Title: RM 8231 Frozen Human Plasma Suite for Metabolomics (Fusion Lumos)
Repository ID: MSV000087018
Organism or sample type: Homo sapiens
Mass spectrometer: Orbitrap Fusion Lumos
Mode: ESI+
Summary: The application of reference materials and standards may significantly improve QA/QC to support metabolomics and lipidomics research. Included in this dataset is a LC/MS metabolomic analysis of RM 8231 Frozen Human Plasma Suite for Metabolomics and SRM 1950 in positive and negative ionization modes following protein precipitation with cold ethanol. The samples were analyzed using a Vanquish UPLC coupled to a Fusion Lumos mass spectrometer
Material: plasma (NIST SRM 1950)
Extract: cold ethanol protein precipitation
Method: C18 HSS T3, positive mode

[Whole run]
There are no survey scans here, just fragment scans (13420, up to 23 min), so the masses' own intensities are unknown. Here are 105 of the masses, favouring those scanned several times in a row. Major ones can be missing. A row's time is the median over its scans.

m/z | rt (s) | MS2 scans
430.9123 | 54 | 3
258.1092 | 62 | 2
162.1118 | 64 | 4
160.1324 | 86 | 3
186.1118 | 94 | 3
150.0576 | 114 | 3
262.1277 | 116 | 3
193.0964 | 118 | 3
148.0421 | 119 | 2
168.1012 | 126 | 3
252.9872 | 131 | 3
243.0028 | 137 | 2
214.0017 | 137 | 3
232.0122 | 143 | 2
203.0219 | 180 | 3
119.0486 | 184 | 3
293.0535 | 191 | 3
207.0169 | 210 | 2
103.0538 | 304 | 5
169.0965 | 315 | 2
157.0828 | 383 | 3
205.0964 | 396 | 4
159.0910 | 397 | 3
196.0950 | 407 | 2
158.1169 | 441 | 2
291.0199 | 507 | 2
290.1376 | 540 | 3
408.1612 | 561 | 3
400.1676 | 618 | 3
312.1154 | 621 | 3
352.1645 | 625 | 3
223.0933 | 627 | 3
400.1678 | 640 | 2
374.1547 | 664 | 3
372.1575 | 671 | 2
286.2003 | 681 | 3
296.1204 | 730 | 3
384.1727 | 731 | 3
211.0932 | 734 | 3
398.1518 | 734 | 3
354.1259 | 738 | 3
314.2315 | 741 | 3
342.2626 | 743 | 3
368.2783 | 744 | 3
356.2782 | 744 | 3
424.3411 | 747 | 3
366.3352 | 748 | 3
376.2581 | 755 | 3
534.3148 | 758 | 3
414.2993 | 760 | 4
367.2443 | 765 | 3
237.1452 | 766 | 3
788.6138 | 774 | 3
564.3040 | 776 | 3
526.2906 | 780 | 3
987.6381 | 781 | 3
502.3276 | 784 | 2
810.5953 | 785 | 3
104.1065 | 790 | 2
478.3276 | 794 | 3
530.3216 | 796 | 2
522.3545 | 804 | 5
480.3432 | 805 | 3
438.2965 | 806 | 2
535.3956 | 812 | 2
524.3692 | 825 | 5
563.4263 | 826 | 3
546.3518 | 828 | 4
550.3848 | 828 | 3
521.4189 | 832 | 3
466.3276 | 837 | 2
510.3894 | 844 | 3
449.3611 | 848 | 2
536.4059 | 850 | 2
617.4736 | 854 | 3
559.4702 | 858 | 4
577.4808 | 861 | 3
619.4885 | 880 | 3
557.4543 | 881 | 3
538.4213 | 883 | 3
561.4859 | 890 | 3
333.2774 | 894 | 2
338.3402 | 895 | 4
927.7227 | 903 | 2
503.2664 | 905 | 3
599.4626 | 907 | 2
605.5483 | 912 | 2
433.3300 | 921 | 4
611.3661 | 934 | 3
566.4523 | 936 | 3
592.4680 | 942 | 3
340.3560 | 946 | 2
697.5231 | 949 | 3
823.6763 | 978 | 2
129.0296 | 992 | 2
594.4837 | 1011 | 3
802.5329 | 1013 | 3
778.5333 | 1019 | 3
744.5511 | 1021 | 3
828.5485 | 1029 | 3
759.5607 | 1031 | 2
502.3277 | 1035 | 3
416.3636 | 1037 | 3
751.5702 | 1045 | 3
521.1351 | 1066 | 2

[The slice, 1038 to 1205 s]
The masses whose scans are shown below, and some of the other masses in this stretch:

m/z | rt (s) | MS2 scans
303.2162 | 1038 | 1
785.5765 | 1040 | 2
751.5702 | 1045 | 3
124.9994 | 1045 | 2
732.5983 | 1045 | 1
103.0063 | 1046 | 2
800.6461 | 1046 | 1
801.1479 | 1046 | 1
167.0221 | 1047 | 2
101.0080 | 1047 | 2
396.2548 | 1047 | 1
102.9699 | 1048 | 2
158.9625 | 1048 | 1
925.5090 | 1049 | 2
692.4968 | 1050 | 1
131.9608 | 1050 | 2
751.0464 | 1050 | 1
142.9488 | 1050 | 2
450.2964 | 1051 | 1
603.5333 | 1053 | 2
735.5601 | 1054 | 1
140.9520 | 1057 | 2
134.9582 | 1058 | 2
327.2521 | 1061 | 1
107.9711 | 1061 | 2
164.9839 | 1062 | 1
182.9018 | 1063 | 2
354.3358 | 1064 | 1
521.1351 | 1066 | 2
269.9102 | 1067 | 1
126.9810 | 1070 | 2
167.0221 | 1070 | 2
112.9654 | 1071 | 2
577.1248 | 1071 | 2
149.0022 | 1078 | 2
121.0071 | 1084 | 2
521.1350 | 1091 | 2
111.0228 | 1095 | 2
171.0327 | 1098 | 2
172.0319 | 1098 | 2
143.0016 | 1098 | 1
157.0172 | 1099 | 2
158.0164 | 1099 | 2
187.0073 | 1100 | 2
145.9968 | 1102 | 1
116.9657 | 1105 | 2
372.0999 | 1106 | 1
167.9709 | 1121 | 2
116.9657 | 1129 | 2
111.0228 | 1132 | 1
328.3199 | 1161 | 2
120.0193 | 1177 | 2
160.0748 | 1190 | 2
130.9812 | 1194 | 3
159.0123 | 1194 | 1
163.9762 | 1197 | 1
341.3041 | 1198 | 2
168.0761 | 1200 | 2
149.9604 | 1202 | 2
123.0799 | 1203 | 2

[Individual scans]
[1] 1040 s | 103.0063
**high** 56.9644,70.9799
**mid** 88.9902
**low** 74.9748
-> Probably not a sample metabolite as such: calcium adduct ion, CaC2H7O2+. Estimated probability 0.87.

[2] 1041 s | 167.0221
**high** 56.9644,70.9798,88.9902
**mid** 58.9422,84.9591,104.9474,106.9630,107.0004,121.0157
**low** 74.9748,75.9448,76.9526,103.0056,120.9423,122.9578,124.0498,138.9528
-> Likely inorganic or metal-containing ion. Estimated probability 0.80.

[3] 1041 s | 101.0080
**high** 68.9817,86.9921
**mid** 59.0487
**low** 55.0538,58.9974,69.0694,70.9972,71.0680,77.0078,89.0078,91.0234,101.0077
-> Probably not a sample metabolite as such: magnesium adduct ion, MgC2H5O3+. Estimated probability 0.97.

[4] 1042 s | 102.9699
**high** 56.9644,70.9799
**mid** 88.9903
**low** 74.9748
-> Likely inorganic or metal-containing ion. Estimated probability 0.80.

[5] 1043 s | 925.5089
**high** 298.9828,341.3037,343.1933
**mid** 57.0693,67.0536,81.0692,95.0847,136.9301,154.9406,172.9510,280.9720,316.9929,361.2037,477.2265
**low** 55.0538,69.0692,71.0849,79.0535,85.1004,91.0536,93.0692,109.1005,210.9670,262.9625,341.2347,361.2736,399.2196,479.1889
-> Fragments with one fitting formula: 95.0847 C7H11+, 81.0692 C6H9+, 71.0849 C5H11+, 69.0692 C5H9+, 67.0536 C5H7+, 57.0693 C4H9+.

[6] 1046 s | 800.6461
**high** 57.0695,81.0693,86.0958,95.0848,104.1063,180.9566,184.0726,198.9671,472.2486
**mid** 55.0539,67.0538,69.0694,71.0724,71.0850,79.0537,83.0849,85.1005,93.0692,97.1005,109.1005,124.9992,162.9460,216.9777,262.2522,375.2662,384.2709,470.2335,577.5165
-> Level 3: PC O-38:2 | C46H90NO7P | [M+H]+. Sum composition; the individual chains are not resolved.
Peaks: 55.0539 C4H7+; 57.0695 C4H9+; 67.0538 C5H7+; 69.0694 C5H9+; 71.0850 C5H11+; 79.0537 C6H7+; 81.0693 C6H9+; 83.0849 C6H11+; 85.1005 C6H13+; 86.0958 C5H12N+; 93.0692 C7H9+; 95.0848 C7H11+; 97.1005 C7H13+; 104.1063 C5H14NO+; 109.1005 C8H13+; 124.9992 C2H6O4P+; 184.0726 C5H15NO4P+; 375.2662 C27H35O+; 577.5165 C37H69O4+

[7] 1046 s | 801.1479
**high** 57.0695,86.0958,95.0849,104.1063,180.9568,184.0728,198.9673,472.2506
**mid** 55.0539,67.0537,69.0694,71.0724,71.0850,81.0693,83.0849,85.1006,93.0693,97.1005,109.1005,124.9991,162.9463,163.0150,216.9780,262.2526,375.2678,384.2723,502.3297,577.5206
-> Fragments with one fitting formula: 109.1005 C8H13+, 104.1063 C5H14NO+, 97.1005 C7H13+, 95.0849 C7H11+, 93.0693 C7H9+, 86.0958 C5H12N+, 85.1006 C6H13+, 83.0849 C6H11+, 81.0693 C6H9+, 71.0850 C5H11+, 69.0694 C5H9+, 67.0537 C5H7+, 57.0695 C4H9+, 55.0539 C4H7+.

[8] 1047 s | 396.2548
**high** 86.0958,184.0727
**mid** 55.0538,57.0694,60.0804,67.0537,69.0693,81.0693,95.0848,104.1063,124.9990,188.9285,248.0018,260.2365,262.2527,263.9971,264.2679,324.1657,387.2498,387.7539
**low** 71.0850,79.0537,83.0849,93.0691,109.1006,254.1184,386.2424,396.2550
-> Fragments with one fitting formula: 109.1006 C8H13+, 104.1063 C5H14NO+, 95.0848 C7H11+, 93.0691 C7H9+, 86.0958 C5H12N+, 83.0849 C6H11+, 81.0693 C6H9+, 71.0850 C5H11+, 69.0693 C5H9+, 67.0537 C5H7+, 60.0804 C3H10N+, 57.0694 C4H9+, 55.0538 C4H7+.

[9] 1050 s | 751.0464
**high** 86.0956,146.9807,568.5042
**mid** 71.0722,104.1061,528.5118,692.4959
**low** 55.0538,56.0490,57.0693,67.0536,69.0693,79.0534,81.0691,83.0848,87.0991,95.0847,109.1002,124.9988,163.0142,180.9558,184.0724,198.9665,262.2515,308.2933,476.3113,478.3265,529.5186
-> Fragments with one fitting formula: 104.1061 C5H14NO+, 95.0847 C7H11+, 86.0956 C5H12N+, 81.0691 C6H9+, 69.0693 C5H9+, 67.0536 C5H7+, 55.0538 C4H7+.

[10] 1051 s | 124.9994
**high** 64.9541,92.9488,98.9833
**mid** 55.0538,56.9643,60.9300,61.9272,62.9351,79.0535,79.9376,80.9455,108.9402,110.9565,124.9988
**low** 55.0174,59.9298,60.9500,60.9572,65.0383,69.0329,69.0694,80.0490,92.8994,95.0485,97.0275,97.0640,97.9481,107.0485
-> Ion formula C2H6O4P+; adduct and structure open. Possibly formed in the source. Some main peaks are unassigned, so the spectrum may be mixed.

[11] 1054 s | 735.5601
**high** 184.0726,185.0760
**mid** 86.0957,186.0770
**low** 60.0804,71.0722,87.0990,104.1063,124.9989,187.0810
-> Fragments with one fitting formula: 104.1063 C5H14NO+, 86.0957 C5H12N+.

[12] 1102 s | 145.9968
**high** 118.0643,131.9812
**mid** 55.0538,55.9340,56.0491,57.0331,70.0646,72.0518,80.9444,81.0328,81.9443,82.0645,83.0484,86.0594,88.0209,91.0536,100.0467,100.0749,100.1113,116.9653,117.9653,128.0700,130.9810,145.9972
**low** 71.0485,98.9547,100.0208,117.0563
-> Mass differences fit C2H4 to 117.9653.

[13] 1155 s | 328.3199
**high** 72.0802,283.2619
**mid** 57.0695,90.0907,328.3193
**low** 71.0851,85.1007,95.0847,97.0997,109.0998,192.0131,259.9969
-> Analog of Palmitoylethanolamide (CCCCCCCCCCCCCCCC(=O)NCCO); mass difference +28.0313, +C2H4. Ion C20H42NO2+, neutral C20H41NO2. The link is tentative.
Peaks: 57.0695 C4H9+; 71.0851 C5H11+; 72.0802 C4H10N+; 85.1007 C6H13+; 90.0907 C4H12NO+; 95.0847 C7H11+; 97.0997 C7H13+; 109.0998 C8H13+; 283.2619 C18H35O2+ (loss of C2H7N); 328.3193 precursor

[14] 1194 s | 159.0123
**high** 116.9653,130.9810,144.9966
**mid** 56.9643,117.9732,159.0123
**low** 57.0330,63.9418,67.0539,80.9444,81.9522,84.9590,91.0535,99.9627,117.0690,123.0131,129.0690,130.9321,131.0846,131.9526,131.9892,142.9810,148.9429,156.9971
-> Likely inorganic or metal-containing ion. This scan alone may not settle the call. Estimated probability 0.78.

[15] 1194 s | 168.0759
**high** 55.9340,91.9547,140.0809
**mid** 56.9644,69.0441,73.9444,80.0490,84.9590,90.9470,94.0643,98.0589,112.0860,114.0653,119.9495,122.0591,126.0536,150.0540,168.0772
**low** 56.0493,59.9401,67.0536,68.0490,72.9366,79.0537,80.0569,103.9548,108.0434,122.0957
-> Tentative composition C7H10N3O2+. Another ion of the same compound would help confirm this. Some main peaks are unassigned, so the spectrum may be mixed.

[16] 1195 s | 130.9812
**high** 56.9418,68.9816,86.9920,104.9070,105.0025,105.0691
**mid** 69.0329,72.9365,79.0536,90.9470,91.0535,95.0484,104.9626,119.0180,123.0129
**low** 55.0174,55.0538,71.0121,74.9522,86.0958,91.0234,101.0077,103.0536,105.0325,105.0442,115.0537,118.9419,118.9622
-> Mass differences fit CO2 to 86.9920. Fragments with one fitting formula: 55.0174 C3H3O+.

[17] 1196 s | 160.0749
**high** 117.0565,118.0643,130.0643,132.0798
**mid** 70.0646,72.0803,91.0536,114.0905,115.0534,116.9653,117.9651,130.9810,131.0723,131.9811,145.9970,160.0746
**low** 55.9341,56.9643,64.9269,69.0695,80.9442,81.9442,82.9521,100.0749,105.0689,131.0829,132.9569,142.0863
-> [M+H]+ of C10H9NO; best candidate, uncertain: Indole-3-acetaldehyde, O=CCc1c[nH]c2ccccc12. Estimated probability 0.53.
Candidates for C10H9NO [M+H]+, with the chance of each: Indole-3-acetaldehyde, O=CCc1c[nH]c2ccccc12 0.53; not listed 0.47
Peaks: 91.0536 C7H7+ (loss of C3H3NO); 105.0689 C8H9+ (loss of C2HNO); 115.0534 C9H7+ (loss of CH3NO); 117.0565 C8H7N+•; 118.0643 C8H8N+ (loss of C2H2O); 130.0643 C9H8N+ (loss of CH2O); 131.0723 C9H9N+•; 132.0798 C9H10N+ (loss of CO); 160.0746 precursor

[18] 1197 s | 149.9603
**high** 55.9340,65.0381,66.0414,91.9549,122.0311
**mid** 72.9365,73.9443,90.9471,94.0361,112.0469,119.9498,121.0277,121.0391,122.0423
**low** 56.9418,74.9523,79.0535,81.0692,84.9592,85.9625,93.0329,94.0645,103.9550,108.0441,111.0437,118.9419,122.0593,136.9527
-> Probably not a sample metabolite as such: iron adduct ion, FeC2H6O4+. Estimated probability 0.97.

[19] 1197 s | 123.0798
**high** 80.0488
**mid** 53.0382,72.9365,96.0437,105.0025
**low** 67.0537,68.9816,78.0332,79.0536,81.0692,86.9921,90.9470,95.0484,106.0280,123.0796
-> Ion formula C8H11O+; adduct and structure open. Possibly formed in the source.

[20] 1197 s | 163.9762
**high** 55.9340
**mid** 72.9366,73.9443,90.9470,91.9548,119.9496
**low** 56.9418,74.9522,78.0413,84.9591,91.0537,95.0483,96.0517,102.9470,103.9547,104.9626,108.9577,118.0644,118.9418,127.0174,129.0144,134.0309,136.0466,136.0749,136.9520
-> Likely inorganic or metal-containing ion. Estimated probability 0.80.

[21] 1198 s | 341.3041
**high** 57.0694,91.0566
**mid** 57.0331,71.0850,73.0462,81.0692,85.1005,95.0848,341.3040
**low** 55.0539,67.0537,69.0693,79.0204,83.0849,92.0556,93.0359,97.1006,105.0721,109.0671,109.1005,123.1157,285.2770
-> Ion formula C21H41O3+; adduct and structure open. Estimated probability 1.00. Likely class: Glycerolipids.
Peaks: 55.0539 C4H7+; 57.0331 C3H5O+; 57.0694 C4H9+; 67.0537 C5H7+; 69.0693 C5H9+; 71.0850 C5H11+; 81.0692 C6H9+; 83.0849 C6H11+; 85.1005 C6H13+; 95.0848 C7H11+; 97.1006 C7H13+; 109.1005 C8H13+; 341.3040 precursor

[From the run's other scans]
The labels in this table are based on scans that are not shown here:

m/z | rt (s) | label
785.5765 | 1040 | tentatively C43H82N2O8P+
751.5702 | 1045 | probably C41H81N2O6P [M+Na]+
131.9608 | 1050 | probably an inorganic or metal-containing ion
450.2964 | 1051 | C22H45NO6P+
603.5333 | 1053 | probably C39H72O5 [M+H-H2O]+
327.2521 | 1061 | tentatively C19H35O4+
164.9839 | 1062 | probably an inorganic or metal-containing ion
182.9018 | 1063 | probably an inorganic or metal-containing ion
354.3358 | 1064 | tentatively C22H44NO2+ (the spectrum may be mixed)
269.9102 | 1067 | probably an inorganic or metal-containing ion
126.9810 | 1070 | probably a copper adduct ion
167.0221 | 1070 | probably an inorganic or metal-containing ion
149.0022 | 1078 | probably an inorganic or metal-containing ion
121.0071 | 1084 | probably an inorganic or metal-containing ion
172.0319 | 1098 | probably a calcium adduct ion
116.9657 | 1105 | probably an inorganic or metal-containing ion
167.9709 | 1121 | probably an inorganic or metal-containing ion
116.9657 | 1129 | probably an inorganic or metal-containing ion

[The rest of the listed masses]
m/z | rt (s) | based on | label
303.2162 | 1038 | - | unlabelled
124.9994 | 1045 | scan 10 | probably C2H6O4P+ (the spectrum may be mixed)
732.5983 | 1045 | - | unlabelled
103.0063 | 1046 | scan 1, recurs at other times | probably a calcium adduct ion (perhaps background, or a peak's tail)
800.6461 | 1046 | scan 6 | PC O-38:2, C46H90NO7P [M+H]+
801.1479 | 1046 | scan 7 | unlabelled
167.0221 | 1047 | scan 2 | probably an inorganic or metal-containing ion
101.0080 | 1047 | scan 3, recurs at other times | probably a magnesium adduct ion (perhaps background, or a peak's tail)
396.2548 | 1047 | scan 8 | unlabelled
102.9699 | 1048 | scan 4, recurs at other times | probably an inorganic or metal-containing ion (perhaps background, or a peak's tail)
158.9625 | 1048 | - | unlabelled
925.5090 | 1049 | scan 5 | unlabelled
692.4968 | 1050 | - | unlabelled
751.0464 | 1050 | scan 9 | unlabelled
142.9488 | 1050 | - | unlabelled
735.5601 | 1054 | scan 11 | unlabelled
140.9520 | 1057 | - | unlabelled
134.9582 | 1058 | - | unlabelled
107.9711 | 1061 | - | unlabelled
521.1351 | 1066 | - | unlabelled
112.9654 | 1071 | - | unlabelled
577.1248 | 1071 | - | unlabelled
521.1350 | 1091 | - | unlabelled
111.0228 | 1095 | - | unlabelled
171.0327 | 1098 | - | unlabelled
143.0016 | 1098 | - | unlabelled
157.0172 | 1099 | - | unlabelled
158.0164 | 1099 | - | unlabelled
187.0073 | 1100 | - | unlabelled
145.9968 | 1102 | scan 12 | unlabelled
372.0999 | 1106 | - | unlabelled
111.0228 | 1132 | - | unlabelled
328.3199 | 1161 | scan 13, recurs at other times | C20H42NO2+ (perhaps background, or a peak's tail)
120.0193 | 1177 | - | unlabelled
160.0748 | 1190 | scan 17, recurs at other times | tentatively Indole-3-acetaldehyde, C10H9NO [M+H]+ (perhaps background, or a peak's tail)
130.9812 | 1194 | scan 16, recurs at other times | unlabelled (perhaps background, or a peak's tail)
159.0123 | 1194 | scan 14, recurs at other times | probably an inorganic or metal-containing ion (perhaps background, or a peak's tail)
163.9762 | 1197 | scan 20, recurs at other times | probably an inorganic or metal-containing ion (perhaps background, or a peak's tail)
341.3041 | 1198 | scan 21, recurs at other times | C21H41O3+ (perhaps background, or a peak's tail)
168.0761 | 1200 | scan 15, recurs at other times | tentatively C7H10N3O2+ (the spectrum may be mixed) (perhaps background, or a peak's tail)
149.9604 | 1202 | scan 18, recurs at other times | probably an iron adduct ion (perhaps background, or a peak's tail)
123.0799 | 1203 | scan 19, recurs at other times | probably C8H11O+ (perhaps background, or a peak's tail)